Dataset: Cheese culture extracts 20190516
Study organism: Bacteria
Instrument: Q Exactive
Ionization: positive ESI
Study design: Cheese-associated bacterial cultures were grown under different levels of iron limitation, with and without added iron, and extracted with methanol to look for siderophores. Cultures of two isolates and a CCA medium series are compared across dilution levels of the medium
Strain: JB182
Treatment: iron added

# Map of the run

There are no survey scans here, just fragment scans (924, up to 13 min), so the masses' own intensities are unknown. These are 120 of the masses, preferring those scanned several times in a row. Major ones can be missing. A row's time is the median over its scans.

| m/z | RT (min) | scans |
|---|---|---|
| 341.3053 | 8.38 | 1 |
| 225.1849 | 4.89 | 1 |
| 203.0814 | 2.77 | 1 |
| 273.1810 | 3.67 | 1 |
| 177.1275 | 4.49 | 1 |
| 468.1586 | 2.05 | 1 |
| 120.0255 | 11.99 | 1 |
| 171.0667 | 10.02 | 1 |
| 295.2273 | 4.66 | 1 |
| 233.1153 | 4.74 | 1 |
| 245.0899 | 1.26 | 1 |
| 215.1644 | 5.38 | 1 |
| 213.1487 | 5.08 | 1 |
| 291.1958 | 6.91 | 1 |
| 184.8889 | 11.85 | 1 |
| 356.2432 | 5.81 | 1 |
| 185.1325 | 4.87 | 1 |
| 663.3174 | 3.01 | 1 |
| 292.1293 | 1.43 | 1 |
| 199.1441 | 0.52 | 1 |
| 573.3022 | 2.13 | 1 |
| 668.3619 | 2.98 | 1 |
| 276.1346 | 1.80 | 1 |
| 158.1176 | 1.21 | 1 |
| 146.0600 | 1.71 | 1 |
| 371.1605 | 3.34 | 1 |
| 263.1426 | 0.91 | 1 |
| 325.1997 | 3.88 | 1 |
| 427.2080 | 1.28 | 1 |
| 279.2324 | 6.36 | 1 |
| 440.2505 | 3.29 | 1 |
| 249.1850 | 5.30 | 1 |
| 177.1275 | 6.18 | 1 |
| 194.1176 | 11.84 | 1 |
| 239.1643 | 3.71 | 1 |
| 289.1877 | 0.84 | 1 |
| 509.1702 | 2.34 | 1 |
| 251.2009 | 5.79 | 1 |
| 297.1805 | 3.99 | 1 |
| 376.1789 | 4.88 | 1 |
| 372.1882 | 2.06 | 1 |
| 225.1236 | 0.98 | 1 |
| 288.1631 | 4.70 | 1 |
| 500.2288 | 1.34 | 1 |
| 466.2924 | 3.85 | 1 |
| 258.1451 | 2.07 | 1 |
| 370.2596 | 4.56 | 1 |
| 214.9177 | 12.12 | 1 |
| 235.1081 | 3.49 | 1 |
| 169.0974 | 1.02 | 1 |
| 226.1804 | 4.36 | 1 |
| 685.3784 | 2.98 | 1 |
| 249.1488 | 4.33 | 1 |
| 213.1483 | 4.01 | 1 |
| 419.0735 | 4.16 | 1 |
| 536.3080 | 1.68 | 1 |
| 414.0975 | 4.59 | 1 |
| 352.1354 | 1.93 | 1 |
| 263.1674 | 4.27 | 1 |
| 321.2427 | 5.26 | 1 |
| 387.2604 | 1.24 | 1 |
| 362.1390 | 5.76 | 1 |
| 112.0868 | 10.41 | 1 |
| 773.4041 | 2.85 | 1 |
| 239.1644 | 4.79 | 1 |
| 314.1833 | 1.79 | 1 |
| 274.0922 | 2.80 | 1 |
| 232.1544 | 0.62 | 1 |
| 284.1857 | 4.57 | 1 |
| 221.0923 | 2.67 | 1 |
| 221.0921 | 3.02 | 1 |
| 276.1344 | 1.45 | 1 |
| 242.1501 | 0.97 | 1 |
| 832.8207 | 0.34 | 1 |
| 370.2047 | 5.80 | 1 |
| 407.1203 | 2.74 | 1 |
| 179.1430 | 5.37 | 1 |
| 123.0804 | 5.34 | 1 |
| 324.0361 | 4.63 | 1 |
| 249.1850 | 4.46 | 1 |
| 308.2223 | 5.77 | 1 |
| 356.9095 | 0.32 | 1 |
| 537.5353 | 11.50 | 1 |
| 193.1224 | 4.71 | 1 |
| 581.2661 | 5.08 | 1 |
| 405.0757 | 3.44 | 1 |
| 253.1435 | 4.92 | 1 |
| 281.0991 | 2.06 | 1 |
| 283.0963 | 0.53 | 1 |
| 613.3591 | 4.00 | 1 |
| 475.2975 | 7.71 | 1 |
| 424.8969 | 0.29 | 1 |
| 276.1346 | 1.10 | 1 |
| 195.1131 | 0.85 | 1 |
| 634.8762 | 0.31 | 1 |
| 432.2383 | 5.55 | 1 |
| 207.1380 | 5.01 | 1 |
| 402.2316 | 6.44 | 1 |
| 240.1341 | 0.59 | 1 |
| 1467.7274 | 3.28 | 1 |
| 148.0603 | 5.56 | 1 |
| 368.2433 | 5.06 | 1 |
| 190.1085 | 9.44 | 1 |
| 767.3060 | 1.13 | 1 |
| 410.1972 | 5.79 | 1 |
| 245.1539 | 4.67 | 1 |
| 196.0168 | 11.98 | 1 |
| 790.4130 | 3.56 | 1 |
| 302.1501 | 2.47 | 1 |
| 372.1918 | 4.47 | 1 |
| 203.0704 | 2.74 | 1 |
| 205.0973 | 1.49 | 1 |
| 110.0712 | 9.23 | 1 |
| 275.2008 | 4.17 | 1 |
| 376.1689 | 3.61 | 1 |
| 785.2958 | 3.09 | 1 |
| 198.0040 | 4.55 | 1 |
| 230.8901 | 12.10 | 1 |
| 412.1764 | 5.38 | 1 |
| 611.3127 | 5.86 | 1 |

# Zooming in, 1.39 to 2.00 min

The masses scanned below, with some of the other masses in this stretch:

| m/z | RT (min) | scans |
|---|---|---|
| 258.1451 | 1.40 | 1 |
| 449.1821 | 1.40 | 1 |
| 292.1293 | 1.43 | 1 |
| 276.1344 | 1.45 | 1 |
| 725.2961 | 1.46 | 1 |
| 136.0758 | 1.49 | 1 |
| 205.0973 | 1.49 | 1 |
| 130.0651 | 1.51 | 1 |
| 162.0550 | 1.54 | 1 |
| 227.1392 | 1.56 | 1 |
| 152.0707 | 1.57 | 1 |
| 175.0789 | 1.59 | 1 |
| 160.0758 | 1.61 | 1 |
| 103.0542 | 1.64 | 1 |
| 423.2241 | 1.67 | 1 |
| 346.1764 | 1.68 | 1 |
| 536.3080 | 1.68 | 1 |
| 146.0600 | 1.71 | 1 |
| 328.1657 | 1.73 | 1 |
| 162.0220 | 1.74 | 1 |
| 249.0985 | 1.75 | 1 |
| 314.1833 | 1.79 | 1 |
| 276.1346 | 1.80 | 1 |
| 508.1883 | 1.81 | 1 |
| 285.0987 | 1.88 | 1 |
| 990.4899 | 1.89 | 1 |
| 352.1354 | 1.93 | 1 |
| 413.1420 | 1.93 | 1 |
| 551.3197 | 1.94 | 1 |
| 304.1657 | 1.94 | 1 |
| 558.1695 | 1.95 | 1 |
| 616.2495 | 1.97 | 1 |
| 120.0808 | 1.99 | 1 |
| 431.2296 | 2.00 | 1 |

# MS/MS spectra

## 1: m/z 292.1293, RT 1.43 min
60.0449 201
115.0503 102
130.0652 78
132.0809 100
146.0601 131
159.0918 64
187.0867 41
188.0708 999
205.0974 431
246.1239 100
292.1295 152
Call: [M+H]+ of C14H17N3O4; probably NC(CO)C(=O)NC(Cc1c[nH]c2ccccc12)C(=O)O or a near isomer. Likely class: Carboxylic acids and derivatives.
Fragment ions:
60.0449 = C2H6NO+
115.0503 = C4H7N2O2+
130.0652 = C9H8N+
132.0809 = C9H10N+
146.0601 = C9H8NO+
159.0918 = C10H11N2+
187.0867 = C11H11N2O+
188.0708 = C11H10NO2+
205.0974 = C11H13N2O2+ loss of C3H5NO2
246.1239 = C13H16N3O2+ loss of CH2O2
292.1295 = C14H18N3O4+ precursor

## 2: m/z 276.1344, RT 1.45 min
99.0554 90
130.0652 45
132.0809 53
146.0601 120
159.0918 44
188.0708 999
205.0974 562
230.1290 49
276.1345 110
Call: [M+H]+ of C14H17N3O3; probably Alanyl-tryptophan, CC(N)C(=O)NC(Cc1c[nH]c2ccccc12)C(=O)O or a near isomer. Likely class: Carboxylic acids and derivatives.
Fragment ions:
99.0554 = C4H7N2O+
130.0652 = C9H8N+
132.0809 = C9H10N+
146.0601 = C9H8NO+
159.0918 = C10H11N2+
188.0708 = C11H10NO2+ loss of C3H8N2O
205.0974 = C11H13N2O2+ loss of C3H5NO
230.1290 = C13H16N3O+ loss of CH2O2
276.1345 = C14H18N3O3+ precursor

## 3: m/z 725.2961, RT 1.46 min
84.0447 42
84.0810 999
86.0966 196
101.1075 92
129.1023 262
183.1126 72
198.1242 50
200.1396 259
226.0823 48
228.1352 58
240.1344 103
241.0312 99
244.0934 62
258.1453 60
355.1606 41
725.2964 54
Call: Fragments with one fitting formula: 129.1023 C6H13N2O+, 101.1075 C5H13N2+, 86.0966 C5H12N+, 84.0810 C5H10N+.

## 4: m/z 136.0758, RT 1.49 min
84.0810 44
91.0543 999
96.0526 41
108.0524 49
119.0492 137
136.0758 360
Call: Composition C8H10NO+; not identified further.
Fragment ions:
91.0543 = C7H7+ loss of CH3NO
119.0492 = C8H7O+ loss of NH3
136.0758 = C8H10NO+ precursor

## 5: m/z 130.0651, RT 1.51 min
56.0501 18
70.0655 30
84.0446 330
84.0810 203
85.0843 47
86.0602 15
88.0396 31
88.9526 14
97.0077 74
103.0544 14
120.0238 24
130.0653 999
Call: Ion formula probably C9H8N+.

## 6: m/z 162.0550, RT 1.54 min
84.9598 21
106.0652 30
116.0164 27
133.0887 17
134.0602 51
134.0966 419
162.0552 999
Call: Ion formula probably C9H8NO2+.

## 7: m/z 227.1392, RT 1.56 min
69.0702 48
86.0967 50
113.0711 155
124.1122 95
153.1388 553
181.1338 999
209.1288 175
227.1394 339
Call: Ion C11H19N2O3+, likely [M+H]+ of C11H18N2O3; structure open. Likely class: Carboxylic acids and derivatives.
Fragment ions:
69.0702 = C5H9+
86.0967 = C5H12N+
113.0711 = C5H9N2O+
124.1122 = C8H14N+
153.1388 = C9H17N2+ loss of C2H2O3
181.1338 = C10H17N2O+ loss of CH2O2
209.1288 = C11H17N2O2+ loss of H2O
227.1394 = C11H19N2O3+ precursor

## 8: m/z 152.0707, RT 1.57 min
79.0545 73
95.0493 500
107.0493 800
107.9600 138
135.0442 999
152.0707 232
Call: Composition C8H10NO2+; not identified further.
Fragment ions:
79.0545 = C6H7+ loss of C2H3NO2
95.0493 = C6H7O+ loss of C2H3NO
107.0493 = C7H7O+ loss of CH3NO
135.0442 = C8H7O2+ loss of NH3
152.0707 = C8H10NO2+ precursor

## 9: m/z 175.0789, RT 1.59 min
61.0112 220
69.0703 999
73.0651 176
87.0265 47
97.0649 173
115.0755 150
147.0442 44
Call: Composition C8H15O2S+; not identified further.
Fragment ions:
61.0112 = C2H5S+
69.0703 = C5H9+
73.0651 = C4H9O+
87.0265 = C4H7S+ loss of C4H8O2
97.0649 = C6H9O+ loss of C2H6OS
115.0755 = C6H11O2+ loss of C2H4S

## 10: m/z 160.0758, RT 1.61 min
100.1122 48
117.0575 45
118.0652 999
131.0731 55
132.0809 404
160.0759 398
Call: [M+H]+ of Indole-3-acetaldehyde (C10H9NO); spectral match. O=CCc1c[nH]c2ccccc12. Class: Organoheterocyclic compounds / Indoles and derivatives.
Fragment ions:
118.0652 = C8H8N+ loss of C2H2O
132.0809 = C9H10N+ loss of CO
160.0759 = C10H10NO+ precursor

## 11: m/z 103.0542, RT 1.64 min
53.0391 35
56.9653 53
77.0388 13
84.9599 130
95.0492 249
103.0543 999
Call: Ion formula probably C8H7+. This spectrum alone may not be enough to confirm it.

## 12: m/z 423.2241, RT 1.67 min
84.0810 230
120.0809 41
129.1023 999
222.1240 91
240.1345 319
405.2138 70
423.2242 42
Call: [M+H]+ of C20H30N4O6; probably Glu-Lys-Phe, NCCCCC(NC(=O)C(N)CCC(=O)O)C(=O)NC(Cc1ccccc1)C(=O)O or a near isomer. Likely class: Polypeptides.
Fragment ions:
84.0810 = C5H10N+
120.0809 = C8H10N+
129.1023 = C6H13N2O+
222.1240 = C11H16N3O2+
240.1345 = C11H18N3O3+
405.2138 = C20H29N4O5+ loss of H2O
423.2242 = C20H31N4O6+ precursor

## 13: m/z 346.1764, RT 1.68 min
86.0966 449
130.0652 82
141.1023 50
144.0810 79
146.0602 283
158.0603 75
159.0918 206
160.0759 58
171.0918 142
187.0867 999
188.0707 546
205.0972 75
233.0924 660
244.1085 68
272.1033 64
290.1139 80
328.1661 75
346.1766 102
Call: Ion C18H24N3O4+, likely [M+H]+ of C18H23N3O4; structure open. Likely class: Carboxylic acids and derivatives.
Fragment ions:
86.0966 = C5H12N+
130.0652 = C9H8N+
141.1023 = C7H13N2O+
144.0810 = C10H10N+
146.0602 = C9H8NO+
158.0603 = C10H8NO+
159.0918 = C10H11N2+
160.0759 = C10H10NO+
171.0918 = C11H11N2+
187.0867 = C11H11N2O+
188.0707 = C11H10NO2+
205.0972 = C11H13N2O2+
233.0924 = C12H13N2O3+
244.1085 = C13H14N3O2+
272.1033 = C14H14N3O3+ loss of C4H10O
290.1139 = C14H16N3O4+ loss of C4H8
328.1661 = C18H22N3O3+ loss of H2O
346.1766 = C18H24N3O4+ precursor

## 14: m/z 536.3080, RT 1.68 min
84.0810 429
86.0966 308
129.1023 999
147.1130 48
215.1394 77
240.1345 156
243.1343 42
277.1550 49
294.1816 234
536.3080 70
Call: Ion C26H42N5O7+, likely [M+H]+ of C26H41N5O7; structure open.
Possible structures for C26H41N5O7 [M+H]+ (probability):
20% CCC(C)C(N)C(=O)NC(CCC(=O)O)C(=O)NC(CCCCN)C(=O)NC(Cc1ccccc1)C(=O)O (in silico)
80% something else
Fragment ions:
84.0810 = C5H10N+
86.0966 = C5H12N+
129.1023 = C6H13N2O+
147.1130 = C6H15N2O2+
215.1394 = C10H19N2O3+
240.1345 = C11H18N3O3+
243.1343 = C11H19N2O4+
277.1550 = C15H21N2O3+
294.1816 = C15H24N3O3+
536.3080 = C26H42N5O7+ precursor

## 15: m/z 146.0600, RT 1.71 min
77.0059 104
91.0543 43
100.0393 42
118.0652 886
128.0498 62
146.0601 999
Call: Composition C9H8NO+; not identified further.
Fragment ions:
91.0543 = C7H7+ loss of C2HNO
118.0652 = C8H8N+ loss of CO
128.0498 = C9H6N+ loss of H2O
146.0601 = C9H8NO+ precursor

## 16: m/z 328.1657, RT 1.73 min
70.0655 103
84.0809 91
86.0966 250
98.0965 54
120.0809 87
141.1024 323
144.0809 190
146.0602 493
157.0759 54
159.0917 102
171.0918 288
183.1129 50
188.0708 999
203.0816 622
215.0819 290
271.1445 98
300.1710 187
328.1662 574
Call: Elutes with scan 13, and together they fit one molecule, C18H23N3O4, as [M+H]+ there and [M+H-H2O]+ here. So this ion is probably C18H22N3O3+.
Fragment ions:
70.0655 = C4H8N+
84.0809 = C5H10N+
86.0966 = C5H12N+
98.0965 = C6H12N+
120.0809 = C8H10N+
141.1024 = C7H13N2O+
144.0809 = C10H10N+
146.0602 = C9H8NO+
157.0759 = C10H9N2+
159.0917 = C10H11N2+
171.0918 = C11H11N2+
183.1129 = C9H15N2O2+
188.0708 = C11H10NO2+
203.0816 = C11H11N2O2+
215.0819 = C12H11N2O2+
271.1445 = C16H19N2O2+ loss of C2H3NO
300.1710 = C17H22N3O2+ loss of CO
328.1662 = C18H22N3O3+ precursor

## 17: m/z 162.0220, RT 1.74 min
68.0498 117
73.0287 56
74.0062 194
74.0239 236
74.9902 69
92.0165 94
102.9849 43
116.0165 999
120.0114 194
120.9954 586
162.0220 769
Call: Composition C5H8NO3S+; not identified further. Likely class: Carboxylic acids and derivatives.
Fragment ions:
68.0498 = C4H6N+ loss of CH2O3S
73.0287 = C3H5O2+ loss of C2H3NOS
74.0062 = C2H4NS+ loss of C3H4O3
74.0239 = C2H4NO2+ loss of C3H4OS
74.9902 = C2H3OS+ loss of C3H5NO2
92.0165 = C2H6NOS+ loss of C3H2O2
102.9849 = C3H3O2S+ loss of C2H5NO
116.0165 = C4H6NOS+ loss of CH2O2
120.0114 = C3H6NO2S+ loss of C2H2O
120.9954 = C3H5O3S+ loss of C2H3N
162.0220 = C5H8NO3S+ precursor

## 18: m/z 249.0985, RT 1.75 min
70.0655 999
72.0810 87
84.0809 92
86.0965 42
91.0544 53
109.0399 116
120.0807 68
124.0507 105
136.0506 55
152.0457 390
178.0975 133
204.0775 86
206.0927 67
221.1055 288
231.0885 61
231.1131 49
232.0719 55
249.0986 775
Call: Composition C11H13N4O3+; not identified further. Likely class: Carboxylic acids and derivatives.
Fragment ions:
70.0655 = C4H8N+
84.0809 = C5H10N+
91.0544 = C7H7+
109.0399 = C5H5N2O+
120.0807 = C8H10N+
124.0507 = C5H6N3O+
136.0506 = C6H6N3O+
152.0457 = C6H6N3O2+ loss of C5H7NO
178.0975 = C9H12N3O+ loss of C2HNO2
204.0775 = C10H10N3O2+ loss of CH3NO
206.0927 = C10H12N3O2+ loss of HNCO
231.0885 = C11H11N4O2+ loss of H2O
232.0719 = C11H10N3O3+ loss of NH3
249.0986 = C11H13N4O3+ precursor

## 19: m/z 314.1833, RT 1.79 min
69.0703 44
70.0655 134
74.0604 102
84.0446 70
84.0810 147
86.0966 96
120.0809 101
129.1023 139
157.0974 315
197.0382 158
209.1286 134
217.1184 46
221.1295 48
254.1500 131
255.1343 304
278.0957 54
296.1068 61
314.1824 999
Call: Fragments with one fitting formula: 157.0974 C7H13N2O2+, 129.1023 C6H13N2O+, 120.0809 C8H10N+, 86.0966 C5H12N+, 84.0810 C5H10N+, 84.0446 C4H6NO+, 74.0604 C3H8NO+, 70.0655 C4H8N+, 69.0703 C5H9+.

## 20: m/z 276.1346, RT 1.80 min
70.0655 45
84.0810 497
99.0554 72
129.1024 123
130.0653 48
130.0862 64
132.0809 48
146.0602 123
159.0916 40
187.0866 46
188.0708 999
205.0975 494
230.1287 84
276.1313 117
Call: [M+H]+ of C14H17N3O3; probably Alanyl-tryptophan, CC(N)C(=O)NC(Cc1c[nH]c2ccccc12)C(=O)O or a near isomer. Likely class: Carboxylic acids and derivatives.
Fragment ions:
70.0655 = C4H8N+
84.0810 = C5H10N+
99.0554 = C4H7N2O+
129.1024 = C6H13N2O+
130.0653 = C9H8N+
130.0862 = C6H12NO2+
132.0809 = C9H10N+
146.0602 = C9H8NO+
159.0916 = C10H11N2+
187.0866 = C11H11N2O+ loss of C3H7NO2
188.0708 = C11H10NO2+ loss of C3H8N2O
205.0975 = C11H13N2O2+ loss of C3H5NO
230.1287 = C13H16N3O+ loss of CH2O2
276.1313 = C14H18N3O3+ precursor

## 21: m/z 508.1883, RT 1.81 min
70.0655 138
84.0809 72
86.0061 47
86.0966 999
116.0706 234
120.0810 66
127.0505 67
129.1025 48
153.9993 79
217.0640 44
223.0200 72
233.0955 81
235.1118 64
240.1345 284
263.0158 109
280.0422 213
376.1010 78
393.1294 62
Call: Fragments with one fitting formula: 127.0505 C5H7N2O2+, 120.0810 C8H10N+, 116.0706 C5H10NO2+, 86.0966 C5H12N+, 84.0809 C5H10N+, 70.0655 C4H8N+.

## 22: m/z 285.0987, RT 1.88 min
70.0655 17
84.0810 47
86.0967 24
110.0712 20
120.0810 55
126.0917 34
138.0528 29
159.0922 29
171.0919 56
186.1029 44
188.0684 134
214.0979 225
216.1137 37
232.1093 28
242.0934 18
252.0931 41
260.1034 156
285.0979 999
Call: Fragments with one fitting formula: 171.0919 C11H11N2+, 159.0922 C10H11N2+, 126.0917 C7H12NO+, 120.0810 C8H10N+, 110.0712 C5H8N3+, 86.0967 C5H12N+, 84.0810 C5H10N+, 70.0655 C4H8N+.

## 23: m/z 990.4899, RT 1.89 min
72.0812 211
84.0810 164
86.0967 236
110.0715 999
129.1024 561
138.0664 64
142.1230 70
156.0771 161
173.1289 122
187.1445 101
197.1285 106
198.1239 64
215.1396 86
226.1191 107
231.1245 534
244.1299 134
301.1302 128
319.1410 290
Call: Fragments with one fitting formula: 173.1289 C8H17N2O2+, 156.0771 C6H10N3O2+, 142.1230 C8H16NO+, 138.0664 C6H8N3O+, 129.1024 C6H13N2O+, 110.0715 C5H8N3+, 86.0967 C5H12N+, 84.0810 C5H10N+, 72.0812 C4H10N+.

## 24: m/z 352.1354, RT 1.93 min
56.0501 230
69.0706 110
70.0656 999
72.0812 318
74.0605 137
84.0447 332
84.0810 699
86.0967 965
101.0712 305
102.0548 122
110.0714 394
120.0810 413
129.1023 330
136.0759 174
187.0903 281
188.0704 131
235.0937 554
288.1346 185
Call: C12H22N3O9+ fits the precursor's mass; [M+H]+ of C12H21N3O9. Structure not assigned.
Fragment ions:
56.0501 = C3H6N+
69.0706 = C5H9+
70.0656 = C4H8N+
72.0812 = C4H10N+
74.0605 = C3H8NO+
84.0447 = C4H6NO+
84.0810 = C5H10N+
86.0967 = C5H12N+
101.0712 = C4H9N2O+
102.0548 = C4H8NO2+
110.0714 = C5H8N3+
120.0810 = C8H10N+
129.1023 = C6H13N2O+
136.0759 = C8H10NO+
188.0704 = C11H10NO2+

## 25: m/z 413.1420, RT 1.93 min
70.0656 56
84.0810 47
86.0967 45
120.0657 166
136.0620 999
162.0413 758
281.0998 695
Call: Putatively N6-Threonylcarbamoyladenosine (C15H20N6O8, [M+H]+): n1cn(C2OC(CO)C(O)C2O)c2ncnc(NC(=O)NC(C(=O)O)C(C)O)c12. (Nucleosides, nucleotides, and analogues > Purine nucleosides).
Fragment ions:
120.0657 = C4H10NO3+ from *NC(C(=O)O)C(C)O
136.0620 = C5H6N5+ protonated adenine
162.0413 = C6H4N5O+
281.0998 = C10H13N6O4+ from *n1cnc2c(NC(=O)NC(C(=O)O)C(C)O)ncnc21

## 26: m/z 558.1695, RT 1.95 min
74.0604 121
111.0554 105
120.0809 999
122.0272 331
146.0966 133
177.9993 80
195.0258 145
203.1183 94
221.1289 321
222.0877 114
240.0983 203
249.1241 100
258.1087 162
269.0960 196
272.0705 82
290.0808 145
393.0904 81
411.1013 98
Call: Ion C22H32N5O8S2+, likely [M+H]+ of C22H31N5O8S2; structure open.
Possible structures for C22H31N5O8S2 [M+H]+ (probability):
10% CC(O)C1NC(=O)C(CO)NC(=O)C(N)CSSCC(C(=O)O)NC(=O)C(Cc2ccccc2)NC1=O (in silico)
90% something else
Fragment ions:
74.0604 = C3H8NO+
111.0554 = C5H7N2O+
120.0809 = C8H10N+
122.0272 = C3H8NO2S+
146.0966 = C10H12N+
203.1183 = C12H15N2O+
221.1289 = C12H17N2O2+
222.0877 = C10H12N3O3+
240.0983 = C10H14N3O4+
249.1241 = C13H17N2O3+

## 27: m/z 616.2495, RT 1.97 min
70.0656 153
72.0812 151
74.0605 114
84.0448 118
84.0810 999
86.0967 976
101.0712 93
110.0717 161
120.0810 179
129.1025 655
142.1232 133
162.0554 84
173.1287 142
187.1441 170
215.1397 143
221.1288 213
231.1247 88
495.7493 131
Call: Fragments with one fitting formula: 173.1287 C8H17N2O2+, 142.1232 C8H16NO+, 129.1025 C6H13N2O+, 120.0810 C8H10N+, 110.0717 C5H8N3+, 101.0712 C4H9N2O+, 86.0967 C5H12N+, 84.0810 C5H10N+, 84.0448 C4H6NO+, 74.0605 C3H8NO+, 72.0812 C4H10N+, 70.0656 C4H8N+.

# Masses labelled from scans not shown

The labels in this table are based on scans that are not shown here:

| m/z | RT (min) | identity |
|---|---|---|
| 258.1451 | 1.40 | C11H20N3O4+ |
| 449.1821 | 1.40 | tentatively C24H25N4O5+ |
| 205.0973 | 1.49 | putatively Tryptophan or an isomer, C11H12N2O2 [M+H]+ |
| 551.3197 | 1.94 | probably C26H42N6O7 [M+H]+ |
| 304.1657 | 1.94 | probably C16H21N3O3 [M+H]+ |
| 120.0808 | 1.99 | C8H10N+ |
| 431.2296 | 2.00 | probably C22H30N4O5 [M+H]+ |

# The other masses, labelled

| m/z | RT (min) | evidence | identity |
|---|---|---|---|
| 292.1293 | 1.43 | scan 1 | likely NC(CO)C(=O)NC(Cc1c[nH]c2ccccc12)C(=O)O or an isomer, C14H17N3O4 [M+H]+ |
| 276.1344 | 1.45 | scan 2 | likely Alanyl-tryptophan or an isomer, C14H17N3O3 [M+H]+ |
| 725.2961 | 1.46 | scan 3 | no label |
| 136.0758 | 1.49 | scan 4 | C8H10NO+ |
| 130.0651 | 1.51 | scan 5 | tentatively C9H8N+ |
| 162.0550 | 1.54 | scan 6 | tentatively C9H8NO2+ |
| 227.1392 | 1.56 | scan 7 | probably C11H18N2O3 [M+H]+ |
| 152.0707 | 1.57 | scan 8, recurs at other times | C8H10NO2+ (perhaps background, or a peak's tail) |
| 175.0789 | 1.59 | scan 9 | C8H15O2S+ |
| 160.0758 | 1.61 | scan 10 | putatively Indole-3-acetaldehyde, C10H9NO [M+H]+ |
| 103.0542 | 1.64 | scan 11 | tentatively C8H7+ |
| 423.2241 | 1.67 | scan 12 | likely Glu-Lys-Phe or an isomer, C20H30N4O6 [M+H]+ |
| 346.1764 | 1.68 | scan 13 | probably C18H23N3O4 [M+H]+ |
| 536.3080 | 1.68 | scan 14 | probably C26H41N5O7 [M+H]+ |
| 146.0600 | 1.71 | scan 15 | C9H8NO+ |
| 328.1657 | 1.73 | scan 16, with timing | probably [M+H-H2O]+ of the molecule that gives 346.1764 (C18H23N3O4) |
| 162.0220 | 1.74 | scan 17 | C5H8NO3S+ |
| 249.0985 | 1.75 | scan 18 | C11H13N4O3+ |
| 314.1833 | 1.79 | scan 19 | no label |
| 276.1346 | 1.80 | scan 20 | likely Alanyl-tryptophan or an isomer, C14H17N3O3 [M+H]+ |
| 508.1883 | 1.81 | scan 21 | no label |
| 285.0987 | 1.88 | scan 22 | no label |
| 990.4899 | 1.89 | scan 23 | no label |
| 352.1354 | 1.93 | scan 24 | probably C12H21N3O9 [M+H]+ |
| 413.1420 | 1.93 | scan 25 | putatively N6-Threonylcarbamoyladenosine, C15H20N6O8 [M+H]+ |
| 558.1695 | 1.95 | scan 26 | probably C22H31N5O8S2 [M+H]+ |
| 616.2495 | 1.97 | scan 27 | no label |

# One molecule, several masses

- At 1.68 min, 2 masses probably come from one molecule, C18H23N3O4: 346.1764 [M+H]+ and 328.1657 [M+H-H2O]+.